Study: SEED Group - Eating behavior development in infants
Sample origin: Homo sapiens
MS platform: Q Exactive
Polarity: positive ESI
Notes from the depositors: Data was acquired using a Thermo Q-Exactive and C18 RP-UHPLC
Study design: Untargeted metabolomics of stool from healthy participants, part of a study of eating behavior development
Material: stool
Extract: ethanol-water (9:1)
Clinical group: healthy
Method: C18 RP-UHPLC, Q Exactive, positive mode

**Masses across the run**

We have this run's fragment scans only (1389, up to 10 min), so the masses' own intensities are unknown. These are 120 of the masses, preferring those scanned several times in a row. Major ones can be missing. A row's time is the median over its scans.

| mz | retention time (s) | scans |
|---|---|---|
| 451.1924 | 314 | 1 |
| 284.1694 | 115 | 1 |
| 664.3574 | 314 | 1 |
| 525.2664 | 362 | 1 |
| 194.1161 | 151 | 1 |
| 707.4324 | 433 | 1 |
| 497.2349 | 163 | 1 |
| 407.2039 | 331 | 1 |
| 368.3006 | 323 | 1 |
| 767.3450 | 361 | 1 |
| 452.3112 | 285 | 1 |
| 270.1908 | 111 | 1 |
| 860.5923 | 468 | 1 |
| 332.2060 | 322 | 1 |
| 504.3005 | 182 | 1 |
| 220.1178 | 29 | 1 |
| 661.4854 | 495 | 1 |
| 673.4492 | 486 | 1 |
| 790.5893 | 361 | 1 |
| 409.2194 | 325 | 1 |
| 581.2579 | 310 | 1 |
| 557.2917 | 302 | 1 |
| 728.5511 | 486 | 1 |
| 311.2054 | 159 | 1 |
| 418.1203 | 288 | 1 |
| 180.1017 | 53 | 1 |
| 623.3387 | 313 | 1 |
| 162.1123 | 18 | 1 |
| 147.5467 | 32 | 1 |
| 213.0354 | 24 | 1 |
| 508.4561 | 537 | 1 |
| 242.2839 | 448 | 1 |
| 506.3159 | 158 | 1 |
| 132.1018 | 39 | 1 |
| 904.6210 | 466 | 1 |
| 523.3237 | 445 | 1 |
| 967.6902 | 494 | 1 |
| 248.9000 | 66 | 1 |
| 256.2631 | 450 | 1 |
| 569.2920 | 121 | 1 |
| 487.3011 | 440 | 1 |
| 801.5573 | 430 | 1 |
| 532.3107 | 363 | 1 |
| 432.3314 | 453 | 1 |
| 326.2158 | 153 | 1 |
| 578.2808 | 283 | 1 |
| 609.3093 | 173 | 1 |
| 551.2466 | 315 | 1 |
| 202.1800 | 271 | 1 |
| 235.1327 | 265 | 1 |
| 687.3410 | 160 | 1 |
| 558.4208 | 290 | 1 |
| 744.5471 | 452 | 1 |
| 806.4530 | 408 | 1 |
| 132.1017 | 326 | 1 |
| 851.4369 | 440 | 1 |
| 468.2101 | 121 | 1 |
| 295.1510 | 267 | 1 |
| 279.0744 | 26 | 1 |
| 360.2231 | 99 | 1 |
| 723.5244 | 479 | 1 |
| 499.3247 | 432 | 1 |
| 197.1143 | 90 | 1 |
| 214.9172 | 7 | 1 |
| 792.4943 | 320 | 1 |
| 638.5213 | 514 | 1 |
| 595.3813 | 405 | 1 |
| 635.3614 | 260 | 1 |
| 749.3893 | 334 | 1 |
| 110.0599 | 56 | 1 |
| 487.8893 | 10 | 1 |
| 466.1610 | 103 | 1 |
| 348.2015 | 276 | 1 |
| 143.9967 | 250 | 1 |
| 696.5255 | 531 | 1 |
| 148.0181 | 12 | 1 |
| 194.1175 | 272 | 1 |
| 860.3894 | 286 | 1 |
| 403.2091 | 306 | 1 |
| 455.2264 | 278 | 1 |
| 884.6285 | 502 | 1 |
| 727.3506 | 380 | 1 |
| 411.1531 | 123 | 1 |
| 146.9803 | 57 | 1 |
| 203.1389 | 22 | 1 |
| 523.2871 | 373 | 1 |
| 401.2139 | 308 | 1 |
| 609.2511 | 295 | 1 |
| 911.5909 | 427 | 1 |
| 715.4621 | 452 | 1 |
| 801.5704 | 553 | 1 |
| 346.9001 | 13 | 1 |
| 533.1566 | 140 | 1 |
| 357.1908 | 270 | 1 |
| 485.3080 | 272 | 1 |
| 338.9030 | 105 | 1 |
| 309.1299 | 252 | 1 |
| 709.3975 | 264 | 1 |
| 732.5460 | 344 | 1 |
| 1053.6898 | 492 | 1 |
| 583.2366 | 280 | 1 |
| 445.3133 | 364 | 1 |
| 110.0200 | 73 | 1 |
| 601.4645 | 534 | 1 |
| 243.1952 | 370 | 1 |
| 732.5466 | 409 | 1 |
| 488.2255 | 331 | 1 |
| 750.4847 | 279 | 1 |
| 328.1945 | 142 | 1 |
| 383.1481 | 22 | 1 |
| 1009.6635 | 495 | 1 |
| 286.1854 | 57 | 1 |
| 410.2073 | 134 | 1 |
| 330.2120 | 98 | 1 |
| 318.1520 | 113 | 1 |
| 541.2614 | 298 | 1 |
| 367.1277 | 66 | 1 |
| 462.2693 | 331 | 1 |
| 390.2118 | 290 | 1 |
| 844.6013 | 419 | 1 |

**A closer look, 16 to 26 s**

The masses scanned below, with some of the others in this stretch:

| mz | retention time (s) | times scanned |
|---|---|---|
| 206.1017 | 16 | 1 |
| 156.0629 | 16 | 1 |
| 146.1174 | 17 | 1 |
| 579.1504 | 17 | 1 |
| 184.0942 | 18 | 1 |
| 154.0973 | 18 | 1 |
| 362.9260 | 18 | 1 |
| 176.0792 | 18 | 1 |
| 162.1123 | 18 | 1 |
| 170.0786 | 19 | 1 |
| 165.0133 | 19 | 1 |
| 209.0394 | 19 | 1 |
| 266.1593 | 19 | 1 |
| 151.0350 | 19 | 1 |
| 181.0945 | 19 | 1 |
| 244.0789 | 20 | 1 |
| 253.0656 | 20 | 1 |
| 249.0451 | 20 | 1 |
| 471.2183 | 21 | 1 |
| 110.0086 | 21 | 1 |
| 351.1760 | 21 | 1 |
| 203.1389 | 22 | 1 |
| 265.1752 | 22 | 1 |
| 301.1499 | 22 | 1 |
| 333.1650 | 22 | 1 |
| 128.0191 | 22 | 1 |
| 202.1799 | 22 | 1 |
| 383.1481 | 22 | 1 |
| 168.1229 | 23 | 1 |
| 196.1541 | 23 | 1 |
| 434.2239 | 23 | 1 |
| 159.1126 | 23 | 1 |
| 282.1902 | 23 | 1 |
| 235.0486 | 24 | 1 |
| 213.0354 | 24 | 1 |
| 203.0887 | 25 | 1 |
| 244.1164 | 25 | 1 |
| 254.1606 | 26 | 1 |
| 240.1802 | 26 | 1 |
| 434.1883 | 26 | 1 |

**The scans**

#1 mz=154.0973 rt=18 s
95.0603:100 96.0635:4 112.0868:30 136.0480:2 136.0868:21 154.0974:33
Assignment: Likely N-Acetylhistamine, CC(=O)NCCc1c[nH]cn1 (C7H11N3O, [M+H]+). Confidence 0.88.
Peak assignments: m/z 95.0603 C5H7N2+ from *CCc1c[nH]cn1; m/z 112.0868 C5H10N3+ loss of C2H2O; m/z 136.0868 C7H10N3+ loss of H2O; m/z 154.0974 precursor
Chance of each structure for C7H11N3O [M+H]+: 0.88 N-Acetylhistamine, CC(=O)NCCc1c[nH]cn1; 0.12 other

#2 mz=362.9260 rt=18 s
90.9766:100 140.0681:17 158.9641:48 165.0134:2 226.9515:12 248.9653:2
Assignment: Reads as salt cluster ion. Confidence 0.80.

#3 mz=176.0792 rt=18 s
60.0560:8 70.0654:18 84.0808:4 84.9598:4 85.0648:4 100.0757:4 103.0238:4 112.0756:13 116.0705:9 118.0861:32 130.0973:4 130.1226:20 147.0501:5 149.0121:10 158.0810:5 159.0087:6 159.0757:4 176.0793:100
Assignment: Comes out with scan 1, and together they fit one molecule, C7H11N3O, as [M+H]+ there and [M+Na]+ here. That would make the ion C7H11N3NaO+.

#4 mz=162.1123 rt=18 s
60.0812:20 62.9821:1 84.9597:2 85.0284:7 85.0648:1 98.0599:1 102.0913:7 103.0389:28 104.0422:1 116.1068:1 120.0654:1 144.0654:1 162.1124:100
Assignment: The ion is C7H16NO3+. Confidence 1.00.
Peak assignments: m/z 60.0812 C3H10N+; m/z 85.0284 C4H5O2+; m/z 102.0913 C5H12NO+ loss of C2H4O2; m/z 103.0389 C4H7O3+ loss of C3H9N; m/z 116.1068 C6H14NO+ loss of CH2O2; m/z 162.1124 precursor

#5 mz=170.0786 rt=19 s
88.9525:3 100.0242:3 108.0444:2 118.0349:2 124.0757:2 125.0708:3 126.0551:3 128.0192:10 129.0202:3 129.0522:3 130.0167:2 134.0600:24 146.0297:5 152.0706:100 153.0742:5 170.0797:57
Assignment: The ion is C6H13NNaO3+. This ion alone may not settle the call.

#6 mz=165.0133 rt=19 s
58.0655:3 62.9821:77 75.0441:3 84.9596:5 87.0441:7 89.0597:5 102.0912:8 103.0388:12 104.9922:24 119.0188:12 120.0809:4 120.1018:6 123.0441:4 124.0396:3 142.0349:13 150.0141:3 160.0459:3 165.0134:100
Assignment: Neutral losses: C2H4O2 to 104.9922. No formula scored well. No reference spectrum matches.

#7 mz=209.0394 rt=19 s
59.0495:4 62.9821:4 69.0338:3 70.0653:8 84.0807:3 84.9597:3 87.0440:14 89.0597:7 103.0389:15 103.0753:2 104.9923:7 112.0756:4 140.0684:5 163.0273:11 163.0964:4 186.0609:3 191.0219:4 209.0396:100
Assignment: Neutral losses: C6H10O4 to 62.9821. Fragments with one fitting formula: 69.0338 C4H5O+. No formula scored well. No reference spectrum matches.

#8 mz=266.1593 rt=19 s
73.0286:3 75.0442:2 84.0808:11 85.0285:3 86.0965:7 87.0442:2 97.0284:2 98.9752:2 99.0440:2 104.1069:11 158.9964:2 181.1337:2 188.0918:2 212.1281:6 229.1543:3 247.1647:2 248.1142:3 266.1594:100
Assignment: Ion formula probably C11H24NO6+. This ion alone may not settle the call. Confidence 0.73.
Peak assignments: m/z 73.0286 C3H5O2+; m/z 75.0442 C3H7O2+; m/z 84.0808 C5H10N+; m/z 85.0285 C4H5O2+; m/z 86.0965 C5H12N+; m/z 87.0442 C4H7O2+; m/z 97.0284 C5H5O2+; m/z 99.0440 C5H7O2+; m/z 104.1069 C5H14NO+; m/z 188.0918 C8H14NO4+; m/z 212.1281 C11H18NO3+ loss of 3 H2O; m/z 266.1594 precursor

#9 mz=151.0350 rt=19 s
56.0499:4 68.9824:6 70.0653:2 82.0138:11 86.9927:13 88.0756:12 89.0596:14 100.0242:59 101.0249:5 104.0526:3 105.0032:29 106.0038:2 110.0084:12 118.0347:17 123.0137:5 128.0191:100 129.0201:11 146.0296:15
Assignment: Likely magnesium adduct ion: MgC5H7N2O2+. Confidence 0.79.

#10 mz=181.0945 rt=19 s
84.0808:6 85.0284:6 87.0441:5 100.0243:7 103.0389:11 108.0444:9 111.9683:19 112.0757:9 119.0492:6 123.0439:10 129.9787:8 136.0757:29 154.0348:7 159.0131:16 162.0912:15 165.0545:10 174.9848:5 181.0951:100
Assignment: Ion formula probably C7H14N2NaO2+. This ion alone may not settle the call.

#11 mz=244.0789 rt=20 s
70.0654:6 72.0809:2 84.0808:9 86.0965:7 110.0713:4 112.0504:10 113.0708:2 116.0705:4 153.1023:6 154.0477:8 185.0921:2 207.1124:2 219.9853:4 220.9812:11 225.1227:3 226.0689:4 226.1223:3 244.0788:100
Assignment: Ion formula probably C8H15NNaO6+. Confidence 0.80.
Peak assignments: m/z 70.0654 C4H8N+; m/z 72.0809 C4H10N+; m/z 84.0808 C5H10N+; m/z 86.0965 C5H12N+; m/z 116.0705 C5H10NO2+; m/z 154.0477 C5H9NNaO3+ loss of C3H6O3; m/z 226.0689 C8H13NNaO5+ loss of H2O; m/z 244.0788 precursor
Chance of each structure for C8H15NO6 [M+Na]+: 0.10 N-acetylglucosamine, CC(=O)NC1C(O)OC(CO)C(O)C1O; 0.90 other

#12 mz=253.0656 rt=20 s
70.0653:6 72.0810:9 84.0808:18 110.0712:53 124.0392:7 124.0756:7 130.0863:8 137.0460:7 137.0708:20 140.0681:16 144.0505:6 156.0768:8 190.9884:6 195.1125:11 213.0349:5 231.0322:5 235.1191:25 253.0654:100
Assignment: Fragments with one fitting formula: 124.0756 C7H10NO+, 124.0392 C6H6NO2+, 84.0808 C5H10N+, 72.0810 C4H10N+, 70.0653 C4H8N+. Often a marker: 84.0808 (lysine or pipecolate immonium); isomers are possible. No formula scored well. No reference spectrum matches.

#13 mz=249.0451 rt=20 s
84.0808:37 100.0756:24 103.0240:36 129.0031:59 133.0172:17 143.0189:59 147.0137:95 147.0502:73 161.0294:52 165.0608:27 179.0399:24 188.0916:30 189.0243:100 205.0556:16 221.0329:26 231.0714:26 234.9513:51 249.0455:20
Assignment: Neutral losses: CO2 to 205.0556, C2H4O2 to 189.0243. No formula scored well. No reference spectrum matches.

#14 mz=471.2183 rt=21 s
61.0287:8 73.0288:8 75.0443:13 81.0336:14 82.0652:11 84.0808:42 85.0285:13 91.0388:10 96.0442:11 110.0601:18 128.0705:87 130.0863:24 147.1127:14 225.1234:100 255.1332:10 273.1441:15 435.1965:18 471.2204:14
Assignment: Level 3: related to the [M+H]+ ion of fructosyl-lysine, NC(CCCCNCC(=O)C(O)C(O)C(O)CO)C(=O)O, with +C6H10O5 (+162.0528 Da). That gives C18H34N2O12 ([M+H]+). Treat the relationship as a lead only.
Peak assignments: m/z 81.0336 C5H5O+; m/z 82.0652 C5H8N+; m/z 84.0808 C5H10N+; m/z 85.0285 C4H5O2+; m/z 96.0442 C5H6NO+; m/z 110.0601 C6H8NO+; m/z 128.0705 C6H10NO2+; m/z 130.0863 C6H12NO2+; m/z 147.1127 C6H15N2O2+; m/z 225.1234 C11H17N2O3+; m/z 255.1332 C12H19N2O4+; m/z 273.1441 C12H21N2O5+; m/z 435.1965 C18H31N2O10+ loss of 2 H2O; m/z 471.2204 precursor

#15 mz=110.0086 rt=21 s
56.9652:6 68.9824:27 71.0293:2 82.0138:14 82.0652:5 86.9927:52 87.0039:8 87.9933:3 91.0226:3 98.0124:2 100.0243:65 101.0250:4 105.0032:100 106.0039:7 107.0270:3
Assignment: Likely magnesium adduct ion: MgC3H4NO2+. Confidence 0.96.

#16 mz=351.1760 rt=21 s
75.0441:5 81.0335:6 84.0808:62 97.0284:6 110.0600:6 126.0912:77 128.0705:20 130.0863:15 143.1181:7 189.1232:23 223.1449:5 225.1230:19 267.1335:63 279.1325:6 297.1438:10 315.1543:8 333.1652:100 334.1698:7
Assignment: Ion C14H27N2O8+, likely [M+H]+ of C14H26N2O8; structure open. Confidence 0.96. Class: Carboxylic acids and derivatives.
Peak assignments: m/z 75.0441 C3H7O2+; m/z 81.0335 C5H5O+; m/z 84.0808 C5H10N+; m/z 97.0284 C5H5O2+; m/z 110.0600 C6H8NO+; m/z 126.0912 C7H12NO+; m/z 128.0705 C6H10NO2+; m/z 130.0863 C6H12NO2+; m/z 143.1181 C7H15N2O+; m/z 189.1232 C8H17N2O3+; m/z 223.1449 C12H19N2O2+; m/z 225.1230 C11H17N2O3+; m/z 267.1335 C13H19N2O4+; m/z 279.1325 C14H19N2O4+; m/z 297.1438 C14H21N2O5+ loss of 3 H2O; m/z 315.1543 C14H23N2O6+ loss of 2 H2O; m/z 333.1652 C14H25N2O7+ loss of H2O

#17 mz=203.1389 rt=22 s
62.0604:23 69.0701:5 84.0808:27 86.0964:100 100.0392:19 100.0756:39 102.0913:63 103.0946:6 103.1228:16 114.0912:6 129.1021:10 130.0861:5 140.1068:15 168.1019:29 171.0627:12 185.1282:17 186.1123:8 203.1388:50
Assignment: The ion is C9H19N2O3+. Confidence 1.00.
Peak assignments: m/z 62.0604 C2H8NO+; m/z 69.0701 C5H9+; m/z 84.0808 C5H10N+; m/z 86.0964 C5H12N+; m/z 100.0392 C4H6NO2+; m/z 100.0756 C5H10NO+; m/z 102.0913 C5H12NO+; m/z 103.1228 C5H15N2+; m/z 114.0912 C6H12NO+ loss of C3H7NO2; m/z 129.1021 C6H13N2O+ loss of C3H6O2; m/z 130.0861 C6H12NO2+ loss of C3H7NO; m/z 140.1068 C8H14NO+ loss of CH5NO2; m/z 168.1019 C9H14NO2+ loss of H2O + NH3; m/z 185.1282 C9H17N2O2+ loss of H2O; m/z 186.1123 C9H16NO3+ loss of NH3; m/z 203.1388 precursor

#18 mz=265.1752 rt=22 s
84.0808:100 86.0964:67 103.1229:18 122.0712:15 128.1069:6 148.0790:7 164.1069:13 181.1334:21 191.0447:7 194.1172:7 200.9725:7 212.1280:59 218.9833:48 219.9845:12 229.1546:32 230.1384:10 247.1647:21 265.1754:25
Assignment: Ion C11H25N2O5+, likely [M+H]+ of C11H24N2O5; structure open. Confidence 0.99. Class: Organooxygen compounds.
Peak assignments: m/z 84.0808 C5H10N+; m/z 86.0964 C5H12N+; m/z 103.1229 C5H15N2+; m/z 128.1069 C7H14NO+; m/z 164.1069 C10H14NO+; m/z 181.1334 C10H17N2O+; m/z 194.1172 C11H16NO2+; m/z 212.1280 C11H18NO3+ loss of 2 H2O + NH3; m/z 229.1546 C11H21N2O3+ loss of 2 H2O; m/z 230.1384 C11H20NO4+ loss of H2O + NH3; m/z 247.1647 C11H23N2O4+ loss of H2O; m/z 265.1754 precursor
Chance of each structure for C11H24N2O5 [M+H]+: 0.11 NCCCCCNCC(=O)C(O)C(O)C(O)CO (in silico); 0.03 NCCCCCNC(C=O)C(O)C(O)C(O)CO (in silico); 0.86 other

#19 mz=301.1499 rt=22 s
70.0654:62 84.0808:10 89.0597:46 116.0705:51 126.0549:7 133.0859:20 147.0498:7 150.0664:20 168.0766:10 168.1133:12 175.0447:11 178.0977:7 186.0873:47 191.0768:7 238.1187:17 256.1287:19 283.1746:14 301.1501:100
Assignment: Ion C12H21N4O5+, likely [M+H]+ of C12H20N4O5; structure open. Confidence 0.96. Class: Carboxylic acids and derivatives.
Peak assignments: m/z 70.0654 C4H8N+; m/z 84.0808 C5H10N+; m/z 89.0597 C4H9O2+; m/z 116.0705 C5H10NO2+; m/z 126.0549 C6H8NO2+; m/z 150.0664 C7H8N3O+; m/z 168.0766 C7H10N3O2+; m/z 168.1133 C8H14N3O+; m/z 178.0977 C9H12N3O+; m/z 186.0873 C7H12N3O3+; m/z 191.0768 C5H11N4O4+; m/z 238.1187 C11H16N3O3+ loss of CH5NO2; m/z 256.1287 C11H18N3O4+ loss of CH3NO; m/z 301.1501 precursor

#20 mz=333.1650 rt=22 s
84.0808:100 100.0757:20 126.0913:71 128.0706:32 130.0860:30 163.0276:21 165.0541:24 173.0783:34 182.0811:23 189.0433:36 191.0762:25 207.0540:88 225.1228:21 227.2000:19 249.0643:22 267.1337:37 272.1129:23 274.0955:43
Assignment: Elutes with scan 16, and the two masses fit one molecule, C14H26N2O8, as [M+H]+ there and [M+H-H2O]+ here. Without that clue: Neutral losses: C8H13NO5 to 130.0860. Fragments with one fitting formula: 128.0706 C6H10NO2+, 126.0913 C7H12NO+, 100.0757 C5H10NO+, 84.0808 C5H10N+. Often a marker: 84.0808 (lysine or pipecolate immonium); isomers are possible. No formula scored well. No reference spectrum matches.

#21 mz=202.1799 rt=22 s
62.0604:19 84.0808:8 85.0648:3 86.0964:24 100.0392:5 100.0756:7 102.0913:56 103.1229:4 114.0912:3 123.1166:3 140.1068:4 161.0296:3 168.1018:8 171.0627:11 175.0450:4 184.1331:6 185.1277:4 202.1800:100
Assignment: Tentatively 4-Hydroxy-1-(2-hydroxyethyl)-2,2,6,6-tetramethylpiperidine, CC1(C)CC(O)CC(C)(C)N1CCO (C11H23NO2, [M+H]+). Confidence 0.69.
Peak assignments: m/z 62.0604 C2H8NO+; m/z 84.0808 C5H10N+; m/z 85.0648 C5H9O+; m/z 86.0964 C5H12N+; m/z 100.0756 C5H10NO+; m/z 102.0913 C5H12NO+; m/z 114.0912 C6H12NO+ loss of C5H12O; m/z 123.1166 C9H15+; m/z 140.1068 C8H14NO+; m/z 202.1800 precursor
Chance of each structure for C11H23NO2 [M+H]+: 0.69 4-Hydroxy-1-(2-hydroxyethyl)-2,2,6,6-tetramethylpiperidine, CC1(C)CC(O)CC(C)(C)N1CCO; 0.31 other

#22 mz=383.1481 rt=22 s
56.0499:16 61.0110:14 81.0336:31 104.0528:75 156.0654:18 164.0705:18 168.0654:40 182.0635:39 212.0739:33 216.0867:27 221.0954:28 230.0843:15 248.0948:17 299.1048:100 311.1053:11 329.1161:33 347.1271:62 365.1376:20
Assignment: Ion C14H27N2O8S+, likely [M+H]+ of C14H26N2O8S; structure open. Confidence 0.96. Class: Carboxylic acids and derivatives.
Peak assignments: m/z 56.0499 C3H6N+; m/z 61.0110 C2H5S+; m/z 81.0336 C5H5O+; m/z 104.0528 C4H10NS+; m/z 156.0654 C7H10NO3+; m/z 164.0705 C9H10NO2+; m/z 168.0654 C8H10NO3+; m/z 182.0635 C9H12NOS+; m/z 216.0867 C9H14NO5+; m/z 221.0954 C8H17N2O3S+; m/z 230.0843 C10H16NO3S+; m/z 248.0948 C10H18NO4S+; m/z 299.1048 C13H19N2O4S+; m/z 311.1053 C14H19N2O4S+; m/z 329.1161 C14H21N2O5S+ loss of 3 H2O; m/z 347.1271 C14H23N2O6S+ loss of 2 H2O; m/z 365.1376 C14H25N2O7S+ loss of H2O
Chance of each structure for C14H26N2O8S [M+H]+: 0.09 CSCCC(NCC(=O)C(O)C(O)C(O)CO)C(=O)NC(C)C(=O)O (in silico); 0.03 CSCCC(NC(=O)C(C)NCC(=O)C(O)C(O)C(O)CO)C(=O)O (in silico); 0.88 other

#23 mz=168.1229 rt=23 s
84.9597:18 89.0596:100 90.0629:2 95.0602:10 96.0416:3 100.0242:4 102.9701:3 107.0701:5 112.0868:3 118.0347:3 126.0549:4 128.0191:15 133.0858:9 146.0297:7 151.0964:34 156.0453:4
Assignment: Tentatively Triethylene glycol, OCCOCCOCCO (C6H14O4, [M+NH4]+). Confidence 0.70. Class: Organooxygen compounds.
Peak assignments: m/z 89.0596 C4H9O2+; m/z 107.0701 C4H11O3+ loss of C2H7NO; m/z 151.0964 C6H15O4+ loss of NH3
Chance of each structure for C6H14O4 [M+NH4]+: 0.70 Triethylene glycol, OCCOCCOCCO; 0.04 1-[1-(1-hydroxyethoxy)ethoxy]ethanol, CC(O)OC(C)OC(C)O; 0.26 other

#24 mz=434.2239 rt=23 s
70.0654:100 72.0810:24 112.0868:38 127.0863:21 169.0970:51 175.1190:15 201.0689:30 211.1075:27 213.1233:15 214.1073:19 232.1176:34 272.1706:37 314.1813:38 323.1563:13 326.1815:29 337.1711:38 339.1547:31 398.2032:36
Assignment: Neutral losses: 2 H2O to 398.2032, C6H10O5 to 272.1706. Fragments with one fitting formula: 112.0868 C5H10N3+, 72.0810 C4H10N+, 70.0654 C4H8N+. Often a marker: 70.0654 (proline immonium); isomers are possible. Tentative formulas, best first: C17H32N5O8+ 0.42. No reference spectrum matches.

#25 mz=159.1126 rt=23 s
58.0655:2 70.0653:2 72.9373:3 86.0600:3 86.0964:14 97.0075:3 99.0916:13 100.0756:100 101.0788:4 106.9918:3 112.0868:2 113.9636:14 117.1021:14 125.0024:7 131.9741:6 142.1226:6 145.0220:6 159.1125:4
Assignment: Tentatively N-(3-acetamidopropyl)acetamide, CC(=O)NCCCNC(C)=O (C7H14N2O2, [M+H]+). Confidence 0.66. Class: Carboxylic acids and derivatives.
Peak assignments: m/z 86.0964 C5H12N+ loss of C2H3NO2; m/z 99.0916 C5H11N2+ loss of C2H4O2; m/z 100.0756 C5H10NO+ loss of C2H5NO; m/z 117.1021 C5H13N2O+ loss of C2H2O; m/z 159.1125 precursor
Chance of each structure for C7H14N2O2 [M+H]+: 0.66 N-(3-acetamidopropyl)acetamide, CC(=O)NCCCNC(C)=O; 0.34 other

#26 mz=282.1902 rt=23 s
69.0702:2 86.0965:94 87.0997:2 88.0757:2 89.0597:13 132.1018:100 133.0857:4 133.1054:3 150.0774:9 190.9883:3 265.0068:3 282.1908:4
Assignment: Ion C12H28NO6+, likely [M+H]+ of C12H27NO6; structure open. Confidence 0.83.
Peak assignments: m/z 86.0965 C5H12N+; m/z 89.0597 C4H9O2+; m/z 132.1018 C6H14NO2+; m/z 282.1908 precursor
Chance of each structure for C12H27NO6 [M+H]+: 0.19 OCCOCCOCCOCCN(CCO)CCO; 0.07 OCCOCCNCCOCCOCCOCCO; 0.74 other

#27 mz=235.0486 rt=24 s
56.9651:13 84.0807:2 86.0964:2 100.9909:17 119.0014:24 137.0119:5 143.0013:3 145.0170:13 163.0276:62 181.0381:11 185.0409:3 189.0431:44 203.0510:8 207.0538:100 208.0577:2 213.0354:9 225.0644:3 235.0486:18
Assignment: Reads as metal adduct ion. Confidence 0.90.

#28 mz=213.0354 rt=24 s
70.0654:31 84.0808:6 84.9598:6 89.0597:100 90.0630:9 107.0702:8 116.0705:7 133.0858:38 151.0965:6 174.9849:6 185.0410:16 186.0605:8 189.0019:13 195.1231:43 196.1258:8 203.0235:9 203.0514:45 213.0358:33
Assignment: Neutral losses: CO to 185.0410. Fragments with one fitting formula: 89.0597 C4H9O2+. Often a marker: 89.0597 (polyethylene glycol unit); isomers are possible. No formula scored well. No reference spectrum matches.

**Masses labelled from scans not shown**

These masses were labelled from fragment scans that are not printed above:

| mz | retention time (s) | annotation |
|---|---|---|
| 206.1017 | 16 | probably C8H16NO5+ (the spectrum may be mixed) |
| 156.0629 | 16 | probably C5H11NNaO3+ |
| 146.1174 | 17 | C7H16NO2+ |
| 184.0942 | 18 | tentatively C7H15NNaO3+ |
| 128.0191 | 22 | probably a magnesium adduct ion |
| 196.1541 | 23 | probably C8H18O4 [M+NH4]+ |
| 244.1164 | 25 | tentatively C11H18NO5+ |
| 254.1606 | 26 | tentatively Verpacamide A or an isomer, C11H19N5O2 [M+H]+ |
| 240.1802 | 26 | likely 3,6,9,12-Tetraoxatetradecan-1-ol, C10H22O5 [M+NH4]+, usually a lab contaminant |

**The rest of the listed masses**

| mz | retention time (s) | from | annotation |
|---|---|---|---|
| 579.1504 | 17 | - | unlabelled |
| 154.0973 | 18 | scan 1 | likely N-Acetylhistamine, C7H11N3O [M+H]+ |
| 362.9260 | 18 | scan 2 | probably a salt cluster ion |
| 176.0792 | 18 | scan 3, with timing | probably [M+Na]+ of the molecule that gives 154.0973 (likely N-Acetylhistamine) |
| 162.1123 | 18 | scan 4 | C7H16NO3+ |
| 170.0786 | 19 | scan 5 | probably C6H13NNaO3+ |
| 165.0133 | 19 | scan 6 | unlabelled |
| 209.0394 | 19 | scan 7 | unlabelled |
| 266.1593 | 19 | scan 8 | tentatively C11H24NO6+ |
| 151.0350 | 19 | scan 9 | probably a magnesium adduct ion |
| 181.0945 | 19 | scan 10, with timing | probably [M+Na]+ of the molecule that gives 159.1126 (tentatively N-(3-acetamidopropyl)acetamide) |
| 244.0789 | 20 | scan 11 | tentatively C8H15NNaO6+ |
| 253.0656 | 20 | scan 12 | unlabelled |
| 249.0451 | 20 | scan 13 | unlabelled |
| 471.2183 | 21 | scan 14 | probably C18H34N2O12 [M+H]+ |
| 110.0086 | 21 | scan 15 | probably a magnesium adduct ion |
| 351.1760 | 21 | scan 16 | probably C14H26N2O8 [M+H]+ |
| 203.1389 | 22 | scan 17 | C9H19N2O3+ |
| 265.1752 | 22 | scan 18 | probably C11H24N2O5 [M+H]+ |
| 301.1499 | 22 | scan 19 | probably C12H20N4O5 [M+H]+ |
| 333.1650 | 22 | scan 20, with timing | probably [M+H-H2O]+ of the molecule that gives 351.1760 (C14H26N2O8) |
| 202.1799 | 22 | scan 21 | tentatively 4-Hydroxy-1-(2-hydroxyethyl)-2,2,6,6-tetramethylpiperidine, C11H23NO2 [M+H]+, usually a lab contaminant |
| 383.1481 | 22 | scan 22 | probably C14H26N2O8S [M+H]+ |
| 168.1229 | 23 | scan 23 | tentatively Triethylene glycol, C6H14O4 [M+NH4]+, usually a lab contaminant |
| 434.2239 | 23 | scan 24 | unlabelled |
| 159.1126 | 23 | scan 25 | tentatively N-(3-acetamidopropyl)acetamide, C7H14N2O2 [M+H]+ |
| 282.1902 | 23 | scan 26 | probably C12H27NO6 [M+H]+ |
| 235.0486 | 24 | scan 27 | probably a metal adduct ion |
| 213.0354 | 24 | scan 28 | unlabelled |
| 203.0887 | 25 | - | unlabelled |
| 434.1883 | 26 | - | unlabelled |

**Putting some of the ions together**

- At 18 s, 2 masses probably come from one molecule, likely N-Acetylhistamine (C7H11N3O): 154.0973 [M+H]+ and 176.0792 [M+Na]+.
- At 21 s, 2 masses probably come from one molecule, C14H26N2O8: 351.1760 [M+H]+ and 333.1650 [M+H-H2O]+.
- At 23 s, 2 masses probably come from one molecule, tentatively N-(3-acetamidopropyl)acetamide (C7H14N2O2): 159.1126 [M+H]+ and 181.0945 [M+Na]+.